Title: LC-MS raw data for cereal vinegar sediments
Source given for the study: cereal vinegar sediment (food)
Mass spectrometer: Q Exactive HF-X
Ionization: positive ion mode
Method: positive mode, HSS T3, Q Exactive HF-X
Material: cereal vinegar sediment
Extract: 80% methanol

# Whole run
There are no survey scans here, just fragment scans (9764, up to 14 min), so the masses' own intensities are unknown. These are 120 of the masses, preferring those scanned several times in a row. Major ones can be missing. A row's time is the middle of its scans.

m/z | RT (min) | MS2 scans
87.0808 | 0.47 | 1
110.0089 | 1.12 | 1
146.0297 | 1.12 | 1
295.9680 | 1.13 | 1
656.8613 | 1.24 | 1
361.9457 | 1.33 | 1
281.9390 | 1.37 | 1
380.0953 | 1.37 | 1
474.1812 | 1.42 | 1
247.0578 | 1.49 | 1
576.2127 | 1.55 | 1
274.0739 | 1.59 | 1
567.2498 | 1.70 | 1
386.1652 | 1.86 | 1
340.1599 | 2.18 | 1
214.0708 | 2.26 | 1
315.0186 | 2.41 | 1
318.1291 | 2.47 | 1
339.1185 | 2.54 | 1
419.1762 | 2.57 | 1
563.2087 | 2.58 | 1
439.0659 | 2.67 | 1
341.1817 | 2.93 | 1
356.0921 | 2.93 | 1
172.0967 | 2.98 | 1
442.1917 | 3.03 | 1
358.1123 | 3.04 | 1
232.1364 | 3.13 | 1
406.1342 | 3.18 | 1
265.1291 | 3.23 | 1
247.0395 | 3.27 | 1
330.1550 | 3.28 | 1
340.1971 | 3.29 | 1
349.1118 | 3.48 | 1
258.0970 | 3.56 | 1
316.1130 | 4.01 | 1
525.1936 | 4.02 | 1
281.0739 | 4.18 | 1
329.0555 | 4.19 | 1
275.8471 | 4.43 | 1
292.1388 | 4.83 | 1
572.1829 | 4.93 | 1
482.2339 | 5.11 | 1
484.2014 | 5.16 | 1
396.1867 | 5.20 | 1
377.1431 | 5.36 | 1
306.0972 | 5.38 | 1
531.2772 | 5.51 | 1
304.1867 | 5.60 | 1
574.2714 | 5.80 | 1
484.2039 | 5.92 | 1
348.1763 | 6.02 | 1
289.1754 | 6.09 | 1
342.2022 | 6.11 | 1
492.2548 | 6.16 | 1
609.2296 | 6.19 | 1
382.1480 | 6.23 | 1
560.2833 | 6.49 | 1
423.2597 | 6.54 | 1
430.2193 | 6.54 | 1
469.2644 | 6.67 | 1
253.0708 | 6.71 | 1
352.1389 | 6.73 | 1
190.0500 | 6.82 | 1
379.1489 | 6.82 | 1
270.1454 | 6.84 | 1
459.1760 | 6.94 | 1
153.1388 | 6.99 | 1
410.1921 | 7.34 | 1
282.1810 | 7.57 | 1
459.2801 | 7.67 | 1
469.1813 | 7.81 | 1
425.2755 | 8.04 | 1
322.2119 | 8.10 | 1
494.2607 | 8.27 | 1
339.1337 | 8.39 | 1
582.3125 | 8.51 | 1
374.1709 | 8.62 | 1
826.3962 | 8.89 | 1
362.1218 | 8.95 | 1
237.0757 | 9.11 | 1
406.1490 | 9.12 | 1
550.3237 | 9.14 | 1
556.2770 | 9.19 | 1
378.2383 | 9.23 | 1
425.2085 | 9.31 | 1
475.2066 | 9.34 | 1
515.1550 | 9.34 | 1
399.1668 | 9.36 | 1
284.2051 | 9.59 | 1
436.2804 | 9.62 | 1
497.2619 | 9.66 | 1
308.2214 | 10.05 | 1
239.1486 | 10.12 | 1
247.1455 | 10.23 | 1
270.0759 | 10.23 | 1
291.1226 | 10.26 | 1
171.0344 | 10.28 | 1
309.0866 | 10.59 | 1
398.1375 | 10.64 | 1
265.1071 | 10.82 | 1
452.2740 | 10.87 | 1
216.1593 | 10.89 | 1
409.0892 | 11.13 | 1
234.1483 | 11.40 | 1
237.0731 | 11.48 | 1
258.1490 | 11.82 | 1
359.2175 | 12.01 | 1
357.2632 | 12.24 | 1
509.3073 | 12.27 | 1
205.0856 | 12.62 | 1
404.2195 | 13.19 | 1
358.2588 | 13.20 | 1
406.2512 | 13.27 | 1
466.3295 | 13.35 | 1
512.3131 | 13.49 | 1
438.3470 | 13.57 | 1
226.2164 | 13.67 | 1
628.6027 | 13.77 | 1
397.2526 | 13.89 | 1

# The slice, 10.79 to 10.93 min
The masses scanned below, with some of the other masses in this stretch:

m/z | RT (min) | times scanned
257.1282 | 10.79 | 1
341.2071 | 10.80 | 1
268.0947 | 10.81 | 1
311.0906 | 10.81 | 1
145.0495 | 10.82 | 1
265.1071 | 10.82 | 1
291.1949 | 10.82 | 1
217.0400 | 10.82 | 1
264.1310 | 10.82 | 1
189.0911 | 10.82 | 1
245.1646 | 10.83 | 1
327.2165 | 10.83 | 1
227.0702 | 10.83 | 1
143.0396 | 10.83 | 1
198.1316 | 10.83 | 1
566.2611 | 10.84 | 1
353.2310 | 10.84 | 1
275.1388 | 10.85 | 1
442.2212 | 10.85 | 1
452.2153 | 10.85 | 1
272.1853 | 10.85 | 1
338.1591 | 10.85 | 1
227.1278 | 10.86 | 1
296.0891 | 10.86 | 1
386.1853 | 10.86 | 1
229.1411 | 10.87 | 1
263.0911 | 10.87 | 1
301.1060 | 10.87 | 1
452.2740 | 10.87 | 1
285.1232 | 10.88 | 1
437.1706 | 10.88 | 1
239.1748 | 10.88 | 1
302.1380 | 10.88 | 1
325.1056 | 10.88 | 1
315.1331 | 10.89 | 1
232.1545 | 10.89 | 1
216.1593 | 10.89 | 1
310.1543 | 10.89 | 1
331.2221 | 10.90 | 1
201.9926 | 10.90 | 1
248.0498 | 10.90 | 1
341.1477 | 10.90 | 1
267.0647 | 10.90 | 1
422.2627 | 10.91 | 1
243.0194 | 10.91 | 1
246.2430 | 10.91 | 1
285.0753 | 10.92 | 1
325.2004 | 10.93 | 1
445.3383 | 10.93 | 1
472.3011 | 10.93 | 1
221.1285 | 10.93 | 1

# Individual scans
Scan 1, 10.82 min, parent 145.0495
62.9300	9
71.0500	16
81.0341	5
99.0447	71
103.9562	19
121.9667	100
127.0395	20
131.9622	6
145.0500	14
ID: Ion formula C6H9O4+; adduct and structure open.

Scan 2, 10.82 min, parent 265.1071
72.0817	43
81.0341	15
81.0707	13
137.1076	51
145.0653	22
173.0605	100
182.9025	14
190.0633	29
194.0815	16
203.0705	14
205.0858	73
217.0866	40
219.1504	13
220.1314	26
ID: Ion formula C14H17O5+; adduct and structure open.
Structure candidates for C14H16O5 [M+H]+, most likely first: methyl 2-[acetyloxy-(4-methoxyphenyl)methyl]prop-2-enoate, C=C(C(=O)OC)C(OC(C)=O)c1ccc(OC)cc1: 0.12; COC(=O)C12C=CC(=O)C3(OC)OCC(C=CC1)C23: 0.06; other: 0.82
Annotated peaks: 217.0866 C13H13O3+ (loss of CH4O2); 203.0705 C12H11O3+ (loss of C2H6O2); 190.0633 C11H10O3+•; 173.0605 C11H9O2+ (loss of C3H8O3); 145.0653 C10H9O+; 81.0707 C6H9+; 81.0341 C5H5O+

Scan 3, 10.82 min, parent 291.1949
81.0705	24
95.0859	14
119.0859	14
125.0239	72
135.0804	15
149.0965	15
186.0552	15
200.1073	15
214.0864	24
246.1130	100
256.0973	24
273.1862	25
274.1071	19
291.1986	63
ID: Precursor loses H2O to 273.1862. Fragments with one fitting formula: 149.0965 C10H13O+, 125.0239 C6H5O3+, 119.0859 C9H11+, 95.0859 C7H11+, 81.0705 C6H9+.

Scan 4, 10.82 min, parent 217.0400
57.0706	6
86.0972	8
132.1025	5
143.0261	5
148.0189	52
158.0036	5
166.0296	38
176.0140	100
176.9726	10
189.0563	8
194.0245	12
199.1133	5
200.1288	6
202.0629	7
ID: Fragments with one fitting formula: 57.0706 C4H9+.

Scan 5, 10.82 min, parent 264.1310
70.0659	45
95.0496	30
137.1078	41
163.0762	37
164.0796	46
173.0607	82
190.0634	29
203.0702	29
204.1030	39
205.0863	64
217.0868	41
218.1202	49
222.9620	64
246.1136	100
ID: Fragments with one fitting formula: 137.1078 C8H13N2+, 95.0496 C6H7O+, 70.0659 C4H8N+. Possible markers: 70.0659 (proline immonium).

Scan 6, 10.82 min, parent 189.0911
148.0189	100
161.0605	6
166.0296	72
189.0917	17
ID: Best ion formula, uncertain: C12H13O2+. Possibly formed in the source. Much of the strong signal is not assigned to this ion.

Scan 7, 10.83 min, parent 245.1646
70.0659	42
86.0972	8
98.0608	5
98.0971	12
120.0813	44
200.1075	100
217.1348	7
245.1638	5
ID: Best ion formula, uncertain: C15H21N2O+.
Annotated peaks: 245.1638 precursor; 217.1348 C13H17N2O+ (loss of C2H4); 200.1075 C13H14NO+ (loss of C2H7N); 120.0813 C8H10N+; 98.0971 C6H12N+; 98.0608 C5H8NO+; 86.0972 C5H12N+; 70.0659 C4H8N+

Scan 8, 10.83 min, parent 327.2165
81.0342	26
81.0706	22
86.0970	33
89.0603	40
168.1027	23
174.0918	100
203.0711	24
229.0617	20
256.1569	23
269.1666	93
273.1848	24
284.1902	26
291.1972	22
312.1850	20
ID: Precursor loses 2 H2O to 291.1972. Fragments with one fitting formula: 89.0603 C4H9O2+, 86.0970 C5H12N+, 81.0706 C6H9+, 81.0342 C5H5O+. Possible markers: 89.0603 (polyethylene glycol unit), 86.0970 (leucine or isoleucine immonium).

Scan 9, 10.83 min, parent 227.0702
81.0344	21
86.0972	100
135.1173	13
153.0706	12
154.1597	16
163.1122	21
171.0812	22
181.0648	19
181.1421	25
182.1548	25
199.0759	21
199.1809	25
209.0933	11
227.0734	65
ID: Precursor loses CO to 199.0759, CH2O2 to 181.0648, C2H2O3 to 153.0706. Fragments with one fitting formula: 86.0972 C5H12N+, 81.0344 C5H5O+. Possible markers: 86.0972 (leucine or isoleucine immonium).

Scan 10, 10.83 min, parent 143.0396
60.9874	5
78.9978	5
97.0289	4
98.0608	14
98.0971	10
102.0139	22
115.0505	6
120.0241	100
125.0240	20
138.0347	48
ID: Fragments with one fitting formula: 98.0608 C5H8NO+.

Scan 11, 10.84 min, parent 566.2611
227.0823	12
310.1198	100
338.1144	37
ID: Likely formula C29H35N5O7 ([M+H]+, ion C29H36N5O7+). Class: Carboxylic acids and derivatives.
Structure candidates for C29H35N5O7 [M+H]+, most likely first: Cc1nc(C(=O)NC(CCC(=O)O)C(=O)NC(CC(C)C)C(=O)N2CCCC2C(=O)O)cc2c1[nH]c1ccccc12 (in silico): 0.07; CCC(C)C(NC(=O)C(CCC(=O)O)NC(=O)c1cc2c([nH]c3ccccc32)c(C)n1)C(=O)N1CCCC1C(=O)O (in silico): 0.07; other: 0.86
Annotated peaks: 338.1144 C18H16N3O4+; 310.1198 C17H16N3O3+; 227.0823 C13H11N2O2+

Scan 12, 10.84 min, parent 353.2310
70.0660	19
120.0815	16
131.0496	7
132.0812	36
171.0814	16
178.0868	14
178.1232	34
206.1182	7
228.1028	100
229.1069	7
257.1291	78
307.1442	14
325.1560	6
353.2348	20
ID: Fragments with one fitting formula: 132.0812 C9H10N+, 120.0815 C8H10N+, 70.0660 C4H8N+. Possible markers: 120.0815 (phenylalanine immonium), 70.0660 (proline immonium).

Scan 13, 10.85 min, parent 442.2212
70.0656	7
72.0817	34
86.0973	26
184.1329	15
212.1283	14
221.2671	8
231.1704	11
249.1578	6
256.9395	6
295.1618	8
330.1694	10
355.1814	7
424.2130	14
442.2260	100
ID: Precursor loses H2O to 424.2130. Fragments with one fitting formula: 86.0973 C5H12N+, 70.0656 C4H8N+. Possible markers: 86.0973 (leucine or isoleucine immonium), 70.0656 (proline immonium).

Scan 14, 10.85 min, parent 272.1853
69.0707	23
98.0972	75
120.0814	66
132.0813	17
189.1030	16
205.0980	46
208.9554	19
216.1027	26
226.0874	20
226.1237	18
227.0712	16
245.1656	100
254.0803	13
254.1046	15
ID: Best ion formula, uncertain: C14H26NO4+.

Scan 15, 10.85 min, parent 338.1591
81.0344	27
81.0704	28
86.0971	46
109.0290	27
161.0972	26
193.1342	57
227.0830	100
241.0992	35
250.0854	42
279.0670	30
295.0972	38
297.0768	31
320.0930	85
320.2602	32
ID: Fragments with one fitting formula: 109.0290 C6H5O2+, 86.0971 C5H12N+, 81.0704 C6H9+, 81.0344 C5H5O+. Possible markers: 86.0971 (leucine or isoleucine immonium).

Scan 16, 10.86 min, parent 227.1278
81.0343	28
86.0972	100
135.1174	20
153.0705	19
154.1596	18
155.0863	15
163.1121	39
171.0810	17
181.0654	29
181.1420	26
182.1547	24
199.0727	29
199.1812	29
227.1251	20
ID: Precursor loses CH2O2 + H2O to 163.1121. Fragments with one fitting formula: 163.1121 C11H15O+, 135.1174 C10H15+, 86.0972 C5H12N+, 81.0343 C5H5O+. Possible markers: 86.0972 (leucine or isoleucine immonium).

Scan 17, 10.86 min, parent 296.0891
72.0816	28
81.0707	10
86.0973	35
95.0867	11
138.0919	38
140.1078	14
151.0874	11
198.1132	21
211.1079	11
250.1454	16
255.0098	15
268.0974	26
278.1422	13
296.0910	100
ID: Ion formula C15H15NNaO4+; adduct and structure open. This ion alone may not settle the call.

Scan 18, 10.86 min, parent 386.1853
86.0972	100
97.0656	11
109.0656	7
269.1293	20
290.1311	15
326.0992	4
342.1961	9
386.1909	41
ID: Ranked ion formulas (unconfirmed): C24H24N3O2+ 0.12. Fragments with one fitting formula: 109.0656 C7H9O+, 97.0656 C6H9O+, 86.0972 C5H12N+. Possible markers: 86.0972 (leucine or isoleucine immonium).

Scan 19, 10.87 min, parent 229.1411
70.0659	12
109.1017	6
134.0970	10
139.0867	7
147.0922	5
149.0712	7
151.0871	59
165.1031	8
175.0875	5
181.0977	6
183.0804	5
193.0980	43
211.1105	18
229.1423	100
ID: Fragments with one fitting formula: 147.0922 C9H11N2+, 134.0970 C9H12N+.

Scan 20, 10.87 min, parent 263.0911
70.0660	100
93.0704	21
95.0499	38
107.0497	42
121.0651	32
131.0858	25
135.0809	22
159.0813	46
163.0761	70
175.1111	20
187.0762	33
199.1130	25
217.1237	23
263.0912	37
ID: Fragments with one fitting formula: 135.0809 C9H11O+, 131.0858 C10H11+, 121.0651 C8H9O+, 107.0497 C7H7O+, 95.0499 C6H7O+, 93.0704 C7H9+, 70.0660 C4H8N+. Possible markers: 70.0660 (proline immonium).

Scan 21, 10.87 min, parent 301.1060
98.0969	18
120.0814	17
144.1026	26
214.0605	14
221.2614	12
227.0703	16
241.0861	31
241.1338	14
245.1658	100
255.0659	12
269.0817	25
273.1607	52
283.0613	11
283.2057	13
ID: Precursor loses CH4O to 269.0817, C2H6O to 255.0659, C2H4O2 to 241.0861. Fragments with one fitting formula: 144.1026 C7H14NO2+, 120.0814 C8H10N+, 98.0969 C6H12N+. Possible markers: 120.0814 (phenylalanine immonium).

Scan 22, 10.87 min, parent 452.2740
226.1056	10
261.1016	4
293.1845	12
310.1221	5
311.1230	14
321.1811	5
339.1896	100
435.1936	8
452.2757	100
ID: Likely formula C21H39N3O6 ([M+Na]+, ion C21H39N3NaO6+).
Annotated peaks: 452.2757 precursor; 339.1896 C15H28N2NaO5+; 321.1811 C15H26N2NaO4+; 311.1230 C12H20N2NaO6+; 293.1845 C14H26N2NaO3+; 226.1056 C9H17NNaO4+

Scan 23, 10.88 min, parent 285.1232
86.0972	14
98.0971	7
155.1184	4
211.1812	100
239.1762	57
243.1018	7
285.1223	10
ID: Fragments with one fitting formula: 98.0971 C6H12N+, 86.0972 C5H12N+.

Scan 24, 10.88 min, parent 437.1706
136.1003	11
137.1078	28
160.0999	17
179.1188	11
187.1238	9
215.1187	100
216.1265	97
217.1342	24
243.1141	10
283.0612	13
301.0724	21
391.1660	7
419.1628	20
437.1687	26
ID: Likely formula C24H24N2O6 ([M+H]+, ion C24H25N2O6+).
Annotated peaks: 437.1687 precursor; 419.1628 C24H23N2O5+ (loss of H2O); 391.1660 C23H23N2O4+ (loss of CH2O2); 301.0724 C16H13O6+; 283.0612 C16H11O5+; 243.1141 C14H15N2O2+; 217.1342 C13H17N2O+; 216.1265 C13H16N2O+•; 215.1187 C13H15N2O+; 187.1238 C12H15N2+; 179.1188 C10H15N2O+; 160.0999 C10H12N2+•; 137.1078 C8H13N2+; 136.1003 C8H12N2+•

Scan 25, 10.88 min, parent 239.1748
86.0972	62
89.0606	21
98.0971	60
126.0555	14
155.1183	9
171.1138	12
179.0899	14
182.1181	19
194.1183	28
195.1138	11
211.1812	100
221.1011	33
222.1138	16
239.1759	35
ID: Ranked ion formulas (unconfirmed): C13H23N2O2+ 0.43. Precursor loses CO to 211.1812, C2H7N to 194.1183, C5H8 to 171.1138. Fragments with one fitting formula: 171.1138 C8H15N2O2+, 155.1183 C8H15N2O+, 126.0555 C6H8NO2+, 98.0971 C6H12N+, 89.0606 C4H9O2+, 86.0972 C5H12N+. Possible markers: 89.0606 (polyethylene glycol unit), 86.0972 (leucine or isoleucine immonium).

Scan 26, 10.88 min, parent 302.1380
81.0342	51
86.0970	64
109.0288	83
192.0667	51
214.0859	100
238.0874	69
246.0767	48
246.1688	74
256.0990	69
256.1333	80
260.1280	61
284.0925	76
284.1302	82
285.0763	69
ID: Precursor loses C2H2O to 260.1280, CH2O2 to 256.1333, C4H8 to 246.0767. Fragments with one fitting formula: 109.0288 C6H5O2+, 86.0970 C5H12N+, 81.0342 C5H5O+. Possible markers: 86.0970 (leucine or isoleucine immonium).

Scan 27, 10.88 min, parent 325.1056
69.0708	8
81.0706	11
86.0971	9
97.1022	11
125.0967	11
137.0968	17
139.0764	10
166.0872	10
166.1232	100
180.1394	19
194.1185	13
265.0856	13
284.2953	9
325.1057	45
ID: Precursor loses C2H4O2 to 265.0856. Fragments with one fitting formula: 166.1232 C10H16NO+, 166.0872 C9H12NO2+, 139.0764 C8H11O2+, 137.0968 C9H13O+, 125.0967 C8H13O+, 86.0971 C5H12N+, 81.0706 C6H9+.

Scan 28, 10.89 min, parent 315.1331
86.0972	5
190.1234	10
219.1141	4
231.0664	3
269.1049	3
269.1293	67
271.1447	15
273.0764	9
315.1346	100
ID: Best ion formula, uncertain: C17H19N2O4+. This ion alone may not settle the call.
Annotated peaks: 315.1346 precursor; 271.1447 C16H19N2O2+ (loss of CO2); 269.1293 C16H17N2O2+ (loss of CH2O2); 231.0664 C13H11O4+ (loss of C4H8N2); 219.1141 C12H15N2O2+ (loss of C5H4O2); 190.1234 C12H16NO+; 86.0972 C5H12N+

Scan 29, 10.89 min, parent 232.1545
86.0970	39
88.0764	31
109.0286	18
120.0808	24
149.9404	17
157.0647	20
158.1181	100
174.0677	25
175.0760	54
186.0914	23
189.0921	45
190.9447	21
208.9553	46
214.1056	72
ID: Best ion formula, uncertain: C11H22NO4+. This spectrum alone may not be enough to confirm it.

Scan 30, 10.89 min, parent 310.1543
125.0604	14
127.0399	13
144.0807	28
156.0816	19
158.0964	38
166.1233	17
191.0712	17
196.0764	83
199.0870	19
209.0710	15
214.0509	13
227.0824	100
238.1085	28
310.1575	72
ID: Fragments with one fitting formula: 166.1233 C10H16NO+, 156.0816 C11H10N+, 125.0604 C7H9O2+.

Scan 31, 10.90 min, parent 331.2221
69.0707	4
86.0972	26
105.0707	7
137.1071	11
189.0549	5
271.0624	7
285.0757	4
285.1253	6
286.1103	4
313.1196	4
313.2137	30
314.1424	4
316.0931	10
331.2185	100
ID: Precursor loses H2O to 313.2137. Fragments with one fitting formula: 105.0707 C8H9+, 86.0972 C5H12N+, 69.0707 C5H9+. Possible markers: 86.0972 (leucine or isoleucine immonium).

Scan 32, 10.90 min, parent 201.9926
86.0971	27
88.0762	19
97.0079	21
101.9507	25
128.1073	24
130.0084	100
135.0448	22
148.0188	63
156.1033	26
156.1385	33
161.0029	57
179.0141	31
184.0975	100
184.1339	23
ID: Not annotated.

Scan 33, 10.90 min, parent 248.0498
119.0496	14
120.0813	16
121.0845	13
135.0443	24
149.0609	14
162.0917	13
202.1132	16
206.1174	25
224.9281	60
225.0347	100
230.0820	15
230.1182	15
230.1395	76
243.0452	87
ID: Not annotated.

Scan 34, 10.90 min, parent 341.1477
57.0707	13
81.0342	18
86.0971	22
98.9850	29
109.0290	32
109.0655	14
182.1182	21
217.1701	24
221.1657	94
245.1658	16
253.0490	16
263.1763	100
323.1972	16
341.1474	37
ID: Likely formula C17H22N2O4 ([M+Na]+, ion C17H22N2NaO4+). This ion alone may not settle the call.
Annotated peaks: 341.1474 precursor; 253.0490 C13H10NaO4+ (loss of C4H12N2); 245.1658 C15H21N2O+ (loss of C2HNaO3); 221.1657 C13H21N2O+; 217.1701 C14H21N2+; 182.1182 C10H16NO2+; 109.0655 C7H9O+; 109.0290 C6H5O2+; 86.0971 C5H12N+; 81.0342 C5H5O+; 57.0707 C4H9+

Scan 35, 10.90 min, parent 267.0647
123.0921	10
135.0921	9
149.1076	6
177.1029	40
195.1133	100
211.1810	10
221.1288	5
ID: Best ion formula, uncertain: C16H11O4+. This ion alone may not settle the call. Much of the strong signal is not assigned to this ion.

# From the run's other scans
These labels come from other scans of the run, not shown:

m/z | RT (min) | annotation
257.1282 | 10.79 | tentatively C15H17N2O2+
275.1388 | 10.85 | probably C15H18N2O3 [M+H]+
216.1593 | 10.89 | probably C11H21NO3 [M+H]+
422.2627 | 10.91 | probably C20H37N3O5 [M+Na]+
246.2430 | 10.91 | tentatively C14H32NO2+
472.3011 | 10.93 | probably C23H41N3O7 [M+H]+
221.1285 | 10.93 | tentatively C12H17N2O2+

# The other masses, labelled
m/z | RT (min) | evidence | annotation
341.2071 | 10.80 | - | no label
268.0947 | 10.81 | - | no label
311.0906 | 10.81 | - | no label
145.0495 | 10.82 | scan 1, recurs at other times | probably C6H9O4+ (perhaps background, or a peak's tail)
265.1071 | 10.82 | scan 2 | C14H17O5+
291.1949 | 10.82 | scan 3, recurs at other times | no label (perhaps background, or a peak's tail)
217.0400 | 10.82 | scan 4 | no label
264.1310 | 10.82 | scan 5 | no label
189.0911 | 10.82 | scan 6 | tentatively C12H13O2+ (the spectrum may be mixed)
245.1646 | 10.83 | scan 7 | tentatively C15H21N2O+
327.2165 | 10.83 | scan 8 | no label
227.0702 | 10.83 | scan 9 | no label
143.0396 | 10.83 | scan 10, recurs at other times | no label (perhaps background, or a peak's tail)
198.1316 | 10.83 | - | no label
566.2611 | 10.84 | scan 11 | probably C29H35N5O7 [M+H]+
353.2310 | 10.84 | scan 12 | no label
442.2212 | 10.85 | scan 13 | no label
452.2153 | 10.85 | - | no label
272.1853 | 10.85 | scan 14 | tentatively C14H26NO4+
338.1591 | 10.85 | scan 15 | no label
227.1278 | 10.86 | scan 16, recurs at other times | no label (perhaps background, or a peak's tail)
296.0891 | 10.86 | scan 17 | probably C15H15NNaO4+
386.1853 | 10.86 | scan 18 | no label
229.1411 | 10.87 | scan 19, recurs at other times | no label (perhaps background, or a peak's tail)
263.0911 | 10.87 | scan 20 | no label
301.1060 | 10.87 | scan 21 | no label
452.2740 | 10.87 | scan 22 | probably C21H39N3O6 [M+Na]+
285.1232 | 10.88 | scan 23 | no label
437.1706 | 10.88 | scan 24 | probably C24H24N2O6 [M+H]+
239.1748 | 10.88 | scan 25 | no label
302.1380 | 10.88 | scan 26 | no label
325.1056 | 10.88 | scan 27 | no label
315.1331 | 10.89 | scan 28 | tentatively C17H19N2O4+
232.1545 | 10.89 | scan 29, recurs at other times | tentatively C11H22NO4+ (perhaps background, or a peak's tail)
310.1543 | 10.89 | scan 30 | no label
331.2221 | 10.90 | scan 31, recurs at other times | no label (perhaps background, or a peak's tail)
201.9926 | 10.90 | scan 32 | no label
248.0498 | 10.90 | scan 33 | no label
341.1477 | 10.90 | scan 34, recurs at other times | probably C17H22N2O4 [M+Na]+ (perhaps background, or a peak's tail)
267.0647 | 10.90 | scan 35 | tentatively C16H11O4+ (the spectrum may be mixed)
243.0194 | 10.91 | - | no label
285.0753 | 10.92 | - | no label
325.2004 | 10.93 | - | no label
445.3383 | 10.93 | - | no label